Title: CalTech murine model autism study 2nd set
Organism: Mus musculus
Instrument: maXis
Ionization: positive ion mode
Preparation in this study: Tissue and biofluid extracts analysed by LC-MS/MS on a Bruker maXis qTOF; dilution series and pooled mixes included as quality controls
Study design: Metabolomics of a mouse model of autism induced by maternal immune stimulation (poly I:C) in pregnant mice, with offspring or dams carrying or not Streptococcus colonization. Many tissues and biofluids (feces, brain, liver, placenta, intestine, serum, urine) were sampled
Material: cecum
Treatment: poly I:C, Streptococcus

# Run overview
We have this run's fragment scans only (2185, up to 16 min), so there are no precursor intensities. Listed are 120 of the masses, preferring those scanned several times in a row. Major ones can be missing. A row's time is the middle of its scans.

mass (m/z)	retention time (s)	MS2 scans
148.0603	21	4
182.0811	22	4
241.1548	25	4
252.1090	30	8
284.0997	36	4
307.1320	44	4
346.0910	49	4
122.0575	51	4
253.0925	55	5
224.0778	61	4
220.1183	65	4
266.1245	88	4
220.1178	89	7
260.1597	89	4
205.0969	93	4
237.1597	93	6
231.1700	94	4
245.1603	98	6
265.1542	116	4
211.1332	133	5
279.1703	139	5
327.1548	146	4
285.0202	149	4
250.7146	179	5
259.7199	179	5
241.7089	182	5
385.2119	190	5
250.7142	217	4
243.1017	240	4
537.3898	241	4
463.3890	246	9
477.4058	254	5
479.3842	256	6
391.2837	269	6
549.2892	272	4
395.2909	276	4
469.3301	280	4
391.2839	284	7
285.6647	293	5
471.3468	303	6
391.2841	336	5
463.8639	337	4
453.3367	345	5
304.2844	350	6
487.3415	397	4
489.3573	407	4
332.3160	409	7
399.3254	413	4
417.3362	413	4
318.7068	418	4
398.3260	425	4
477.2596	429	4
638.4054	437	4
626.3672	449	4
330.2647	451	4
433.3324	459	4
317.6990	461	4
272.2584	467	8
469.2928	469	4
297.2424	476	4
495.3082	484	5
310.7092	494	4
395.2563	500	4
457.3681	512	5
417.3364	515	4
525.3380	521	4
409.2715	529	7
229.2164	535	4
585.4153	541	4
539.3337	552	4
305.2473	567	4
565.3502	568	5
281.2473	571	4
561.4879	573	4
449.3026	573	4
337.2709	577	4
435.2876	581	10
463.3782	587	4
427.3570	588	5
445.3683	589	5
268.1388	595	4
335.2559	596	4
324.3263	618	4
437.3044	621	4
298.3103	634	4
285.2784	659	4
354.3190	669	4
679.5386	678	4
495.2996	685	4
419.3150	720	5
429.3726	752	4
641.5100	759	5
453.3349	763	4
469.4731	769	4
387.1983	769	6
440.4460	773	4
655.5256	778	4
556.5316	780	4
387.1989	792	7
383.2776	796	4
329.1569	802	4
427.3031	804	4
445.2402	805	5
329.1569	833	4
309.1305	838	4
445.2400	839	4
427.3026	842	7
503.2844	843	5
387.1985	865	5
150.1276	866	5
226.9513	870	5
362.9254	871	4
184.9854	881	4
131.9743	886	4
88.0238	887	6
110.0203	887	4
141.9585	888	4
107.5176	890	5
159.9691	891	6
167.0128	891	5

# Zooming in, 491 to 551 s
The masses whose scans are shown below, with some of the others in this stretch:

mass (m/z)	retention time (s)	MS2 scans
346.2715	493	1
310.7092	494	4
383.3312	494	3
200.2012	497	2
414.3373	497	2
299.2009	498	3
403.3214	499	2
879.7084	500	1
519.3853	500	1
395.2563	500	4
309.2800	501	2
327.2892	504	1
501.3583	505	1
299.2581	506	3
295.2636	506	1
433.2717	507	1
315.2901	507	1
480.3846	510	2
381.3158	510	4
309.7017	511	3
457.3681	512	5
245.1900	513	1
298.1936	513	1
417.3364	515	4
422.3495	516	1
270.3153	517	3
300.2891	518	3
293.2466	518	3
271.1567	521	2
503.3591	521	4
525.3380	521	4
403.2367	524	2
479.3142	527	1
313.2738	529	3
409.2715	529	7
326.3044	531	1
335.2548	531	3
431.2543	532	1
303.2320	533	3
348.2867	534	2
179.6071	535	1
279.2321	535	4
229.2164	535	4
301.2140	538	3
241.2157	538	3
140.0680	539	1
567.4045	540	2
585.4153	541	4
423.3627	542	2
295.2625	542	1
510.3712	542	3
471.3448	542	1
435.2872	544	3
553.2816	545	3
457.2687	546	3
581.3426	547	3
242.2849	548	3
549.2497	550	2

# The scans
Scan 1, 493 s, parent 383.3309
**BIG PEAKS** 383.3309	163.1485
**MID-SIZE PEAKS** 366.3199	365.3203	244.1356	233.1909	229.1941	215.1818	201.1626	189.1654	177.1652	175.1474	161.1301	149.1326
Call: The ion is C27H43O+. Estimated probability 1.00.
Annotated peaks: 149.1326 = C11H17+; 163.1485 = C12H19+; 175.1474 = C13H19+; 177.1652 = C13H21+; 189.1654 = C14H21+ (C13H22O lost); 201.1626 = C15H21+ (C12H22O lost); 229.1941 = C17H25+ (C10H18O lost); 233.1909 = C16H25O+ (C11H18 lost); 365.3203 = C27H41+ (H2O lost); 383.3309 = C27H43O+ precursor

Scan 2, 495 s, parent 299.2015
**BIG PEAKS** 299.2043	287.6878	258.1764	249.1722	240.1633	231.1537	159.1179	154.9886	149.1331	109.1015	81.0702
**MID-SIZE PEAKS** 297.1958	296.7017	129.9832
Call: Fragments with one fitting formula: 159.1179 C12H15+, 149.1331 C11H17+, 109.1015 C8H13+, 81.0702 C6H9+.

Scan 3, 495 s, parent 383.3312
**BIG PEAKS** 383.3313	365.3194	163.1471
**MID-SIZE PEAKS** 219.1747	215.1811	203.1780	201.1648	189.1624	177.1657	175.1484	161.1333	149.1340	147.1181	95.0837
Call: Likely formula C27H42O ([M+H]+, ion C27H43O+).

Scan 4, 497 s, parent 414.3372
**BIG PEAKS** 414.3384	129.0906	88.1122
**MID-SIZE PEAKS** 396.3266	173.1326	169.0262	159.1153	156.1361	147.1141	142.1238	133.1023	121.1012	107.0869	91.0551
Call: The ion is C27H44NO2+. Estimated probability 0.95.
Ranked candidates for C27H43NO2 [M+H]+: 24% Rubijervine, CC1CCC2C(C)C3C(CC4C5CC=C6CC(O)CCC6(C)C5CC(O)C43C)N2C1; 76% something else
Annotated peaks: 88.1122 = C5H14N+; 91.0551 = C7H7+; 107.0869 = C8H11+; 121.1012 = C9H13+; 129.0906 = C7H13O2+; 133.1023 = C10H13+; 142.1238 = C8H16NO+; 173.1326 = C13H17+; 396.3266 = C27H42NO+ (H2O lost); 414.3384 = C27H44NO2+ precursor

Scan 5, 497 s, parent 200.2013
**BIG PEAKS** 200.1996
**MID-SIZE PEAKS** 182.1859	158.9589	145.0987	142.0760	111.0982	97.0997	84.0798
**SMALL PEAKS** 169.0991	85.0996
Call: Likely formula C12H25NO ([M+H]+, ion C12H26NO+).

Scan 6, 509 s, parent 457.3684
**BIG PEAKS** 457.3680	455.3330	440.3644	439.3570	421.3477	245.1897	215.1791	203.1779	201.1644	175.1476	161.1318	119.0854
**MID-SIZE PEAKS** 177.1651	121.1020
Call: The ion is C30H49O3+. Estimated probability 1.00.
Annotated peaks: 119.0854 = C9H11+; 121.1020 = C9H13+; 161.1318 = C12H17+; 175.1476 = C13H19+; 177.1651 = C13H21+; 201.1644 = C15H21+; 215.1791 = C16H23+; 245.1897 = C17H25O+; 421.3477 = C30H45O+ (2 H2O lost); 439.3570 = C30H47O2+ (H2O lost); 440.3644 = C30H48O2+•; 457.3680 = C30H49O3+ precursor

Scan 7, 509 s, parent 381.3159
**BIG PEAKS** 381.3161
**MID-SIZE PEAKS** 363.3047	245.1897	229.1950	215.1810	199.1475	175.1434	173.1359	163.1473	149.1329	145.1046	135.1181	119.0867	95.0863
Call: Ion formula probably C27H41O+. Estimated probability 0.90.
Annotated peaks: 95.0863 = C7H11+; 119.0867 = C9H11+; 135.1181 = C10H15+; 149.1329 = C11H17+; 163.1473 = C12H19+; 199.1475 = C15H19+ (C12H22O lost); 215.1810 = C16H23+ (C11H18O lost); 229.1950 = C17H25+ (C10H16O lost); 245.1897 = C17H25O+ (C10H16 lost); 363.3047 = C27H39+ (H2O lost); 381.3161 = C27H41O+ precursor

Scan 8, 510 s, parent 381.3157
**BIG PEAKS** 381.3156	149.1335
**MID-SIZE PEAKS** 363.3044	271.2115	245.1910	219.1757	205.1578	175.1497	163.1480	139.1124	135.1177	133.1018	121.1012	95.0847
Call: Ion formula probably C27H41O+. Estimated probability 0.81.
Annotated peaks: 95.0847 = C7H11+; 121.1012 = C9H13+; 133.1018 = C10H13+; 135.1177 = C10H15+; 139.1124 = C9H15O+; 149.1335 = C11H17+; 163.1480 = C12H19+; 175.1497 = C13H19+; 205.1578 = C14H21O+ (C13H20 lost); 219.1757 = C15H23O+ (C12H18 lost); 245.1910 = C17H25O+ (C10H16 lost); 363.3044 = C27H39+ (H2O lost); 381.3156 = C27H41O+ precursor

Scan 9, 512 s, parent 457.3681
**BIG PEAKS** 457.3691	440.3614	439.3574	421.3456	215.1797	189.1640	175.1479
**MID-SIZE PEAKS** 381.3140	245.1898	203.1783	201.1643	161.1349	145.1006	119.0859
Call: The ion is C30H49O3+. Estimated probability 1.00.
Annotated peaks: 119.0859 = C9H11+; 145.1006 = C11H13+; 175.1479 = C13H19+; 189.1640 = C14H21+; 201.1643 = C15H21+; 203.1783 = C15H23+; 215.1797 = C16H23+; 245.1898 = C17H25O+; 381.3140 = C27H41O+ (C3H8O2 lost); 421.3456 = C30H45O+ (2 H2O lost); 439.3574 = C30H47O2+ (H2O lost); 457.3691 = C30H49O3+ precursor

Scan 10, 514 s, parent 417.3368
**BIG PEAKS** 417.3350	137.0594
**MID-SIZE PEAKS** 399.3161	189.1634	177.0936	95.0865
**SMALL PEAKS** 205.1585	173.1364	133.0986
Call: The ion is C27H45O3+. Estimated probability 0.97.
Annotated peaks: 95.0865 = C7H11+; 137.0594 = C8H9O2+; 189.1634 = C14H21+; 205.1585 = C14H21O+; 417.3350 = C27H45O3+ precursor

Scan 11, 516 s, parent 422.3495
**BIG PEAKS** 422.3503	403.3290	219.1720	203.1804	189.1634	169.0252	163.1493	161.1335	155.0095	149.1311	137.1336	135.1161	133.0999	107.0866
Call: Fragments with one fitting formula: 163.1493 C12H19+, 161.1335 C12H17+, 137.1336 C10H17+, 107.0866 C8H11+.

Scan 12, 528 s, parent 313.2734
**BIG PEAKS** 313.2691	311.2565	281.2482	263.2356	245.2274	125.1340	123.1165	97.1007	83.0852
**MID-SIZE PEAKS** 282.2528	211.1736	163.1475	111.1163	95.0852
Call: The ion is C19H37O3+. Estimated probability 1.00.
Annotated peaks: 83.0852 = C6H11+; 95.0852 = C7H11+; 97.1007 = C7H13+; 111.1163 = C8H15+; 123.1165 = C9H15+ (C10H22O3 lost); 163.1475 = C12H19+; 245.2274 = C18H29+; 263.2356 = C18H31O+; 281.2482 = C18H33O2+ (CH4O lost)

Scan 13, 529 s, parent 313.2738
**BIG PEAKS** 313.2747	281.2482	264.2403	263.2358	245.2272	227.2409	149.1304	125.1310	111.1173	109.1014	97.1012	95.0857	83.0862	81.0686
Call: The ion is C19H37O3+. Estimated probability 1.00.
Annotated peaks: 83.0862 = C6H11+; 95.0857 = C7H11+; 97.1012 = C7H13+; 109.1014 = C8H13+; 111.1173 = C8H15+; 245.2272 = C18H29+; 263.2358 = C18H31O+; 281.2482 = C18H33O2+ (CH4O lost); 313.2747 = C19H37O3+ precursor

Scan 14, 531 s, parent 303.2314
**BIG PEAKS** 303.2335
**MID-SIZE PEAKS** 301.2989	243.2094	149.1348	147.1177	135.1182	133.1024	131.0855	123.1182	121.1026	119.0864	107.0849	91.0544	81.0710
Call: The ion is C20H31O2+. Estimated probability 1.00.
Annotated peaks: 81.0710 = C6H9+; 91.0544 = C7H7+; 107.0849 = C8H11+ (C12H20O2 lost); 119.0864 = C9H11+ (C11H20O2 lost); 121.1026 = C9H13+ (C11H18O2 lost); 123.1182 = C9H15+ (C11H16O2 lost); 131.0855 = C10H11+ (C10H20O2 lost); 133.1024 = C10H13+ (C10H18O2 lost); 135.1182 = C10H15+ (C10H16O2 lost); 147.1177 = C11H15+ (C9H16O2 lost); 243.2094 = C18H27+ (C2H4O2 lost); 303.2335 = C20H31O2+ precursor

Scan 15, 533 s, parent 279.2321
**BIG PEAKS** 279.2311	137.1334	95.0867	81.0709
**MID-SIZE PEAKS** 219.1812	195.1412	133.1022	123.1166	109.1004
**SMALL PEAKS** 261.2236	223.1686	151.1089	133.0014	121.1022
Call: The ion is C18H31O2+. Estimated probability 1.00.
Annotated peaks: 81.0709 = C6H9+ (C12H22O2 lost); 95.0867 = C7H11+ (C11H20O2 lost); 109.1004 = C8H13+ (C10H18O2 lost); 121.1022 = C9H13+ (C9H18O2 lost); 123.1166 = C9H15+ (C9H16O2 lost); 133.1022 = C10H13+ (C8H18O2 lost); 137.1334 = C10H17+ (C8H14O2 lost); 223.1686 = C14H23O2+ (C4H8 lost); 261.2236 = C18H29O+ (H2O lost); 279.2311 = C18H31O2+ precursor

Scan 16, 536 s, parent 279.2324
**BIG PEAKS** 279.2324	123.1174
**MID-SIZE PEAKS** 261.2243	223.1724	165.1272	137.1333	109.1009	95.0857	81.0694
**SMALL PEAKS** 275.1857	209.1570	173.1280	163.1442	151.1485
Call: The ion is C18H31O2+. Estimated probability 1.00.
Annotated peaks: 81.0694 = C6H9+ (C12H22O2 lost); 95.0857 = C7H11+ (C11H20O2 lost); 109.1009 = C8H13+ (C10H18O2 lost); 123.1174 = C9H15+ (C9H16O2 lost); 137.1333 = C10H17+ (C8H14O2 lost); 151.1485 = C11H19+ (C7H12O2 lost); 165.1272 = C11H17O+ (C7H14O lost); 279.2324 = C18H31O2+ precursor

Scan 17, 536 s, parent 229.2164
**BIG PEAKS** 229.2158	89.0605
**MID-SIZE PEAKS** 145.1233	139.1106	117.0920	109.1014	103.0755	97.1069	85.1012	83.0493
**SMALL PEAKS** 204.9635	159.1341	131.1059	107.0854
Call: Likely formula C14H28O2 ([M+H]+, ion C14H29O2+). Estimated probability 0.92. Class: Fatty Acyls.
Annotated peaks: 83.0493 = C5H7O+; 85.1012 = C6H13+ (C8H16O2 lost); 103.0755 = C5H11O2+ (C9H18 lost); 107.0854 = C8H11+; 109.1014 = C8H13+; 117.0920 = C6H13O2+ (C8H16 lost); 131.1059 = C7H15O2+ (C7H14 lost); 145.1233 = C8H17O2+ (C6H12 lost); 229.2158 = C14H29O2+ precursor

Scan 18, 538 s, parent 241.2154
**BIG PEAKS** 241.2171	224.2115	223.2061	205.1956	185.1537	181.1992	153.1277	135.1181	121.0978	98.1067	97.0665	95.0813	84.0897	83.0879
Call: The ion is C15H29O2+.

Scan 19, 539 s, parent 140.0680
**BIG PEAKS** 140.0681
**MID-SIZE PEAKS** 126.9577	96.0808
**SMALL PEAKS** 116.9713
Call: Ion formula probably C5H11NNaO2+. Another ion of the same compound would help confirm this.

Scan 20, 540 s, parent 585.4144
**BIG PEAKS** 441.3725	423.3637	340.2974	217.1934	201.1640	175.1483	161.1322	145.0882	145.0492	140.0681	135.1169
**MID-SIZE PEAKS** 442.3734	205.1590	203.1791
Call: Ion formula probably C36H57O6+. A better scan would help confirm this. Estimated probability 0.85.
Annotated peaks: 135.1169 = C10H15+; 145.0492 = C6H9O4+; 161.1322 = C12H17+; 175.1483 = C13H19+; 201.1640 = C15H21+; 203.1791 = C15H23+; 205.1590 = C14H21O+; 423.3637 = C30H47O+ (C6H10O5 lost); 441.3725 = C30H49O2+ (C6H8O4 lost)

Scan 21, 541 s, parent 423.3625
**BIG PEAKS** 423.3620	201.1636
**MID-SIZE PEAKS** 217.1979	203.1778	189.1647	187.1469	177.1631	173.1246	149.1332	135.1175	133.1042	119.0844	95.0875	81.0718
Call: The ion is C30H47O+. Estimated probability 0.98.
Annotated peaks: 135.1175 = C10H15+; 149.1332 = C11H17+; 177.1631 = C13H21+; 189.1647 = C14H21+; 201.1636 = C15H21+; 423.3620 = C30H47O+ precursor

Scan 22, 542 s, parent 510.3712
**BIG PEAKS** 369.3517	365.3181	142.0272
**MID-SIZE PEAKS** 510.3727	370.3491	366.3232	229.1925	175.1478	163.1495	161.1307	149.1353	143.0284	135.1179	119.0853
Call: C29H52NO4P, [M+H]+: C(C)(C)CCCC(C)C1CCC2C3CC=C4CC(OP(=O)(O)OCCN)CCC4(C)C3CCC12C or an isomer (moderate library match).
Annotated peaks: 119.0853 = C9H11+; 135.1179 = C10H15+; 142.0272 = C2H9NO4P+; 163.1495 = C12H19+; 175.1478 = C13H19+; 369.3517 = C27H45+ (C2H8NO4P lost); 510.3727 = C29H53NO4P+ precursor

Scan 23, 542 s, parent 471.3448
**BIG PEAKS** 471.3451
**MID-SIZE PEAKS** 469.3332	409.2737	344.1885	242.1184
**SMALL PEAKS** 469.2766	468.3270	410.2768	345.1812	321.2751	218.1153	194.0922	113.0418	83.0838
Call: Ion formula probably C30H47O4+. The call may need more than this one scan.

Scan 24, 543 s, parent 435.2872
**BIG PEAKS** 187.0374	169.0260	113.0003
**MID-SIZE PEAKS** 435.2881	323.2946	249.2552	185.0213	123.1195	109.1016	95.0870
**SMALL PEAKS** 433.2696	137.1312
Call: Fragments with one fitting formula: 109.1016 C8H13+. Candidate ion formulas, none certain: C22H44O6P+ 0.45.

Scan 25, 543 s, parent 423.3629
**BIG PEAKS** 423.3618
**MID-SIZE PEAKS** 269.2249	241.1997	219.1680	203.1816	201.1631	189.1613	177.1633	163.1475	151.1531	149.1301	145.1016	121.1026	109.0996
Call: The ion is C30H47O+.

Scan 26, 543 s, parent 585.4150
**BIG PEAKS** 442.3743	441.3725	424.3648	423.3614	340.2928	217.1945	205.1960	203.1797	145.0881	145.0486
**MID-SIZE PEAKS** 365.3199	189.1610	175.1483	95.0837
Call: Ion formula probably C36H57O6+. A better scan would help confirm this. Estimated probability 0.86.
Annotated peaks: 145.0486 = C6H9O4+; 175.1483 = C13H19+; 203.1797 = C15H23+; 205.1960 = C15H25+; 217.1945 = C16H25+; 365.3199 = C27H41+; 423.3614 = C30H47O+ (C6H10O5 lost); 441.3725 = C30H49O2+ (C6H8O4 lost)

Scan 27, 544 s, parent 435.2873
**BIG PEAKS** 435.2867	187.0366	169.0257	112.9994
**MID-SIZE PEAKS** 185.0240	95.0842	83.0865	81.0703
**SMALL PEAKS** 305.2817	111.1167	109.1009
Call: Fragments with one fitting formula: 83.0865 C6H11+, 81.0703 C6H9+. Candidate ion formulas, none certain: C24H39N2O5+ 0.14.

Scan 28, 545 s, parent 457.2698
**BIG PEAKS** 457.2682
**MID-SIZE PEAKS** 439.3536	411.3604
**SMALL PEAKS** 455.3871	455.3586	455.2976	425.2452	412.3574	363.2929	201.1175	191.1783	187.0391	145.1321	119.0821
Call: Neutral losses: CH4O to 425.2452.

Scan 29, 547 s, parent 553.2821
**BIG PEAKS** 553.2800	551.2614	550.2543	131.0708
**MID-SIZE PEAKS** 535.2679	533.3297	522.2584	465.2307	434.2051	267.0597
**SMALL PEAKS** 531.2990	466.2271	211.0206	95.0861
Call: C26H34FN10O3+ fits the precursor's mass; [M+H]+ of C26H33FN10O3. Structure not assigned.
Annotated peaks: 95.0861 = C7H11+; 131.0708 = C6H11O3+; 465.2307 = C22H26FN10O+ (C4H8O2 lost); 535.2679 = C26H32FN10O2+ (H2O lost); 553.2800 = C26H34FN10O3+ precursor

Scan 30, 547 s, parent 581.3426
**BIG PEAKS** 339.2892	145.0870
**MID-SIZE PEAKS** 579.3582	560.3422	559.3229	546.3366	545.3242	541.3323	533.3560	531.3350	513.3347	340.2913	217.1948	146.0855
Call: Likely formula C28H53O10P ([M+H]+, ion C28H54O10P+). Estimated probability 0.79. Class: Glycerophospholipids.
Annotated peaks: 145.0870 = C7H13O3+; 217.1948 = C16H25+; 339.2892 = C21H39O3+; 545.3242 = C28H50O8P+ (2 H2O lost)

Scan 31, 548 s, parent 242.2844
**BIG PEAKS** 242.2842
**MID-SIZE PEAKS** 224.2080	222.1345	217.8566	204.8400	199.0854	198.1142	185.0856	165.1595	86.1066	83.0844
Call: Ion formula probably C16H36N+.

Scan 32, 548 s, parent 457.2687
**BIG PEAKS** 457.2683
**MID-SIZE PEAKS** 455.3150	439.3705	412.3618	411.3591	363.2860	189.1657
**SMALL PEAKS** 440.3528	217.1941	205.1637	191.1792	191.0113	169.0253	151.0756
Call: Unknown.

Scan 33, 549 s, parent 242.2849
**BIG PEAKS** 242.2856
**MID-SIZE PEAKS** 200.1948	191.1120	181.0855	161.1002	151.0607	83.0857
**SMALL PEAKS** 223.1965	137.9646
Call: Ion formula probably C16H36N+.

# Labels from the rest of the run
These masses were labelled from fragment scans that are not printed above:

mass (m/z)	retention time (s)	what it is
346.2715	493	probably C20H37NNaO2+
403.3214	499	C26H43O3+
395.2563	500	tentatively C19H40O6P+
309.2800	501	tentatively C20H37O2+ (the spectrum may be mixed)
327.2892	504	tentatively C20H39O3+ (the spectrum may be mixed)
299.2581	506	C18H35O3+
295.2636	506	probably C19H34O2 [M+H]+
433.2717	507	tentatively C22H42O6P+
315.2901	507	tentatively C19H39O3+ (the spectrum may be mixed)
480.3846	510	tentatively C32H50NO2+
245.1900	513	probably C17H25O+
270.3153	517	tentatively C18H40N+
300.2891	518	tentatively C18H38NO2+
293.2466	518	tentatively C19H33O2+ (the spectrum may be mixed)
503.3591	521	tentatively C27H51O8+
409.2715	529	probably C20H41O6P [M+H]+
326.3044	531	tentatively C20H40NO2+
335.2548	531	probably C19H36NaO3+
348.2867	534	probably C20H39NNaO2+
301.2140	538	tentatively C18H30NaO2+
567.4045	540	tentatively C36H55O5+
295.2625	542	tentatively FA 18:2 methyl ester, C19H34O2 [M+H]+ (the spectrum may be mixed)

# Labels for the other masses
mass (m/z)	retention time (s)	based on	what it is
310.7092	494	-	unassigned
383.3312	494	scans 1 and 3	probably C27H42O [M+H]+
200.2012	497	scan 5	probably C12H25NO [M+H]+
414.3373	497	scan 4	C27H44NO2+
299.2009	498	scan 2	unassigned
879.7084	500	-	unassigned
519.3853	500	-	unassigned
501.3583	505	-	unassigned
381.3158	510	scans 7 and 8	tentatively C27H41O+
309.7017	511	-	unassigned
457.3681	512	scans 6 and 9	C30H49O3+
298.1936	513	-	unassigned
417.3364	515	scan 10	C27H45O3+
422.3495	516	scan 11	unassigned
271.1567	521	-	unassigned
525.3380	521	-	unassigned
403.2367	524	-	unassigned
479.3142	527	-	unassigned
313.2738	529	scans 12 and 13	C19H37O3+
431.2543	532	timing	probably [M+Na]+ of the molecule that gives 409.2715 (C20H41O6P)
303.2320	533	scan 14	C20H31O2+
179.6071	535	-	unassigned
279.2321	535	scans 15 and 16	C18H31O2+
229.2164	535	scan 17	probably C14H28O2 [M+H]+
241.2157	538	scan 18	probably C15H29O2+
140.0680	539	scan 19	tentatively C5H11NNaO2+
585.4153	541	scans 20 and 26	tentatively C36H57O6+
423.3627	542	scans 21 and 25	C30H47O+
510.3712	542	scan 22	tentatively CC(C)CCCC(C)C1CCC2C3CC=C4CC(OP(=O)(O)OCCN)CCC4(C)C3CCC12C or an isomer, C29H52NO4P [M+H]+
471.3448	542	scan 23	tentatively C30H47O4+
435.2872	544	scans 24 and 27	unassigned
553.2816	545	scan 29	probably C26H33FN10O3 [M+H]+
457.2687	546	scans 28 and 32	unassigned
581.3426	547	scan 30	probably C28H53O10P [M+H]+
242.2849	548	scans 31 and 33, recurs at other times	tentatively C16H36N+ (perhaps background, or a peak's tail)
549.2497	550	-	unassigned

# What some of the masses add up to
- At 529 s, 2 masses probably come from one molecule, C20H41O6P: 409.2715 [M+H]+ and 431.2543 [M+Na]+.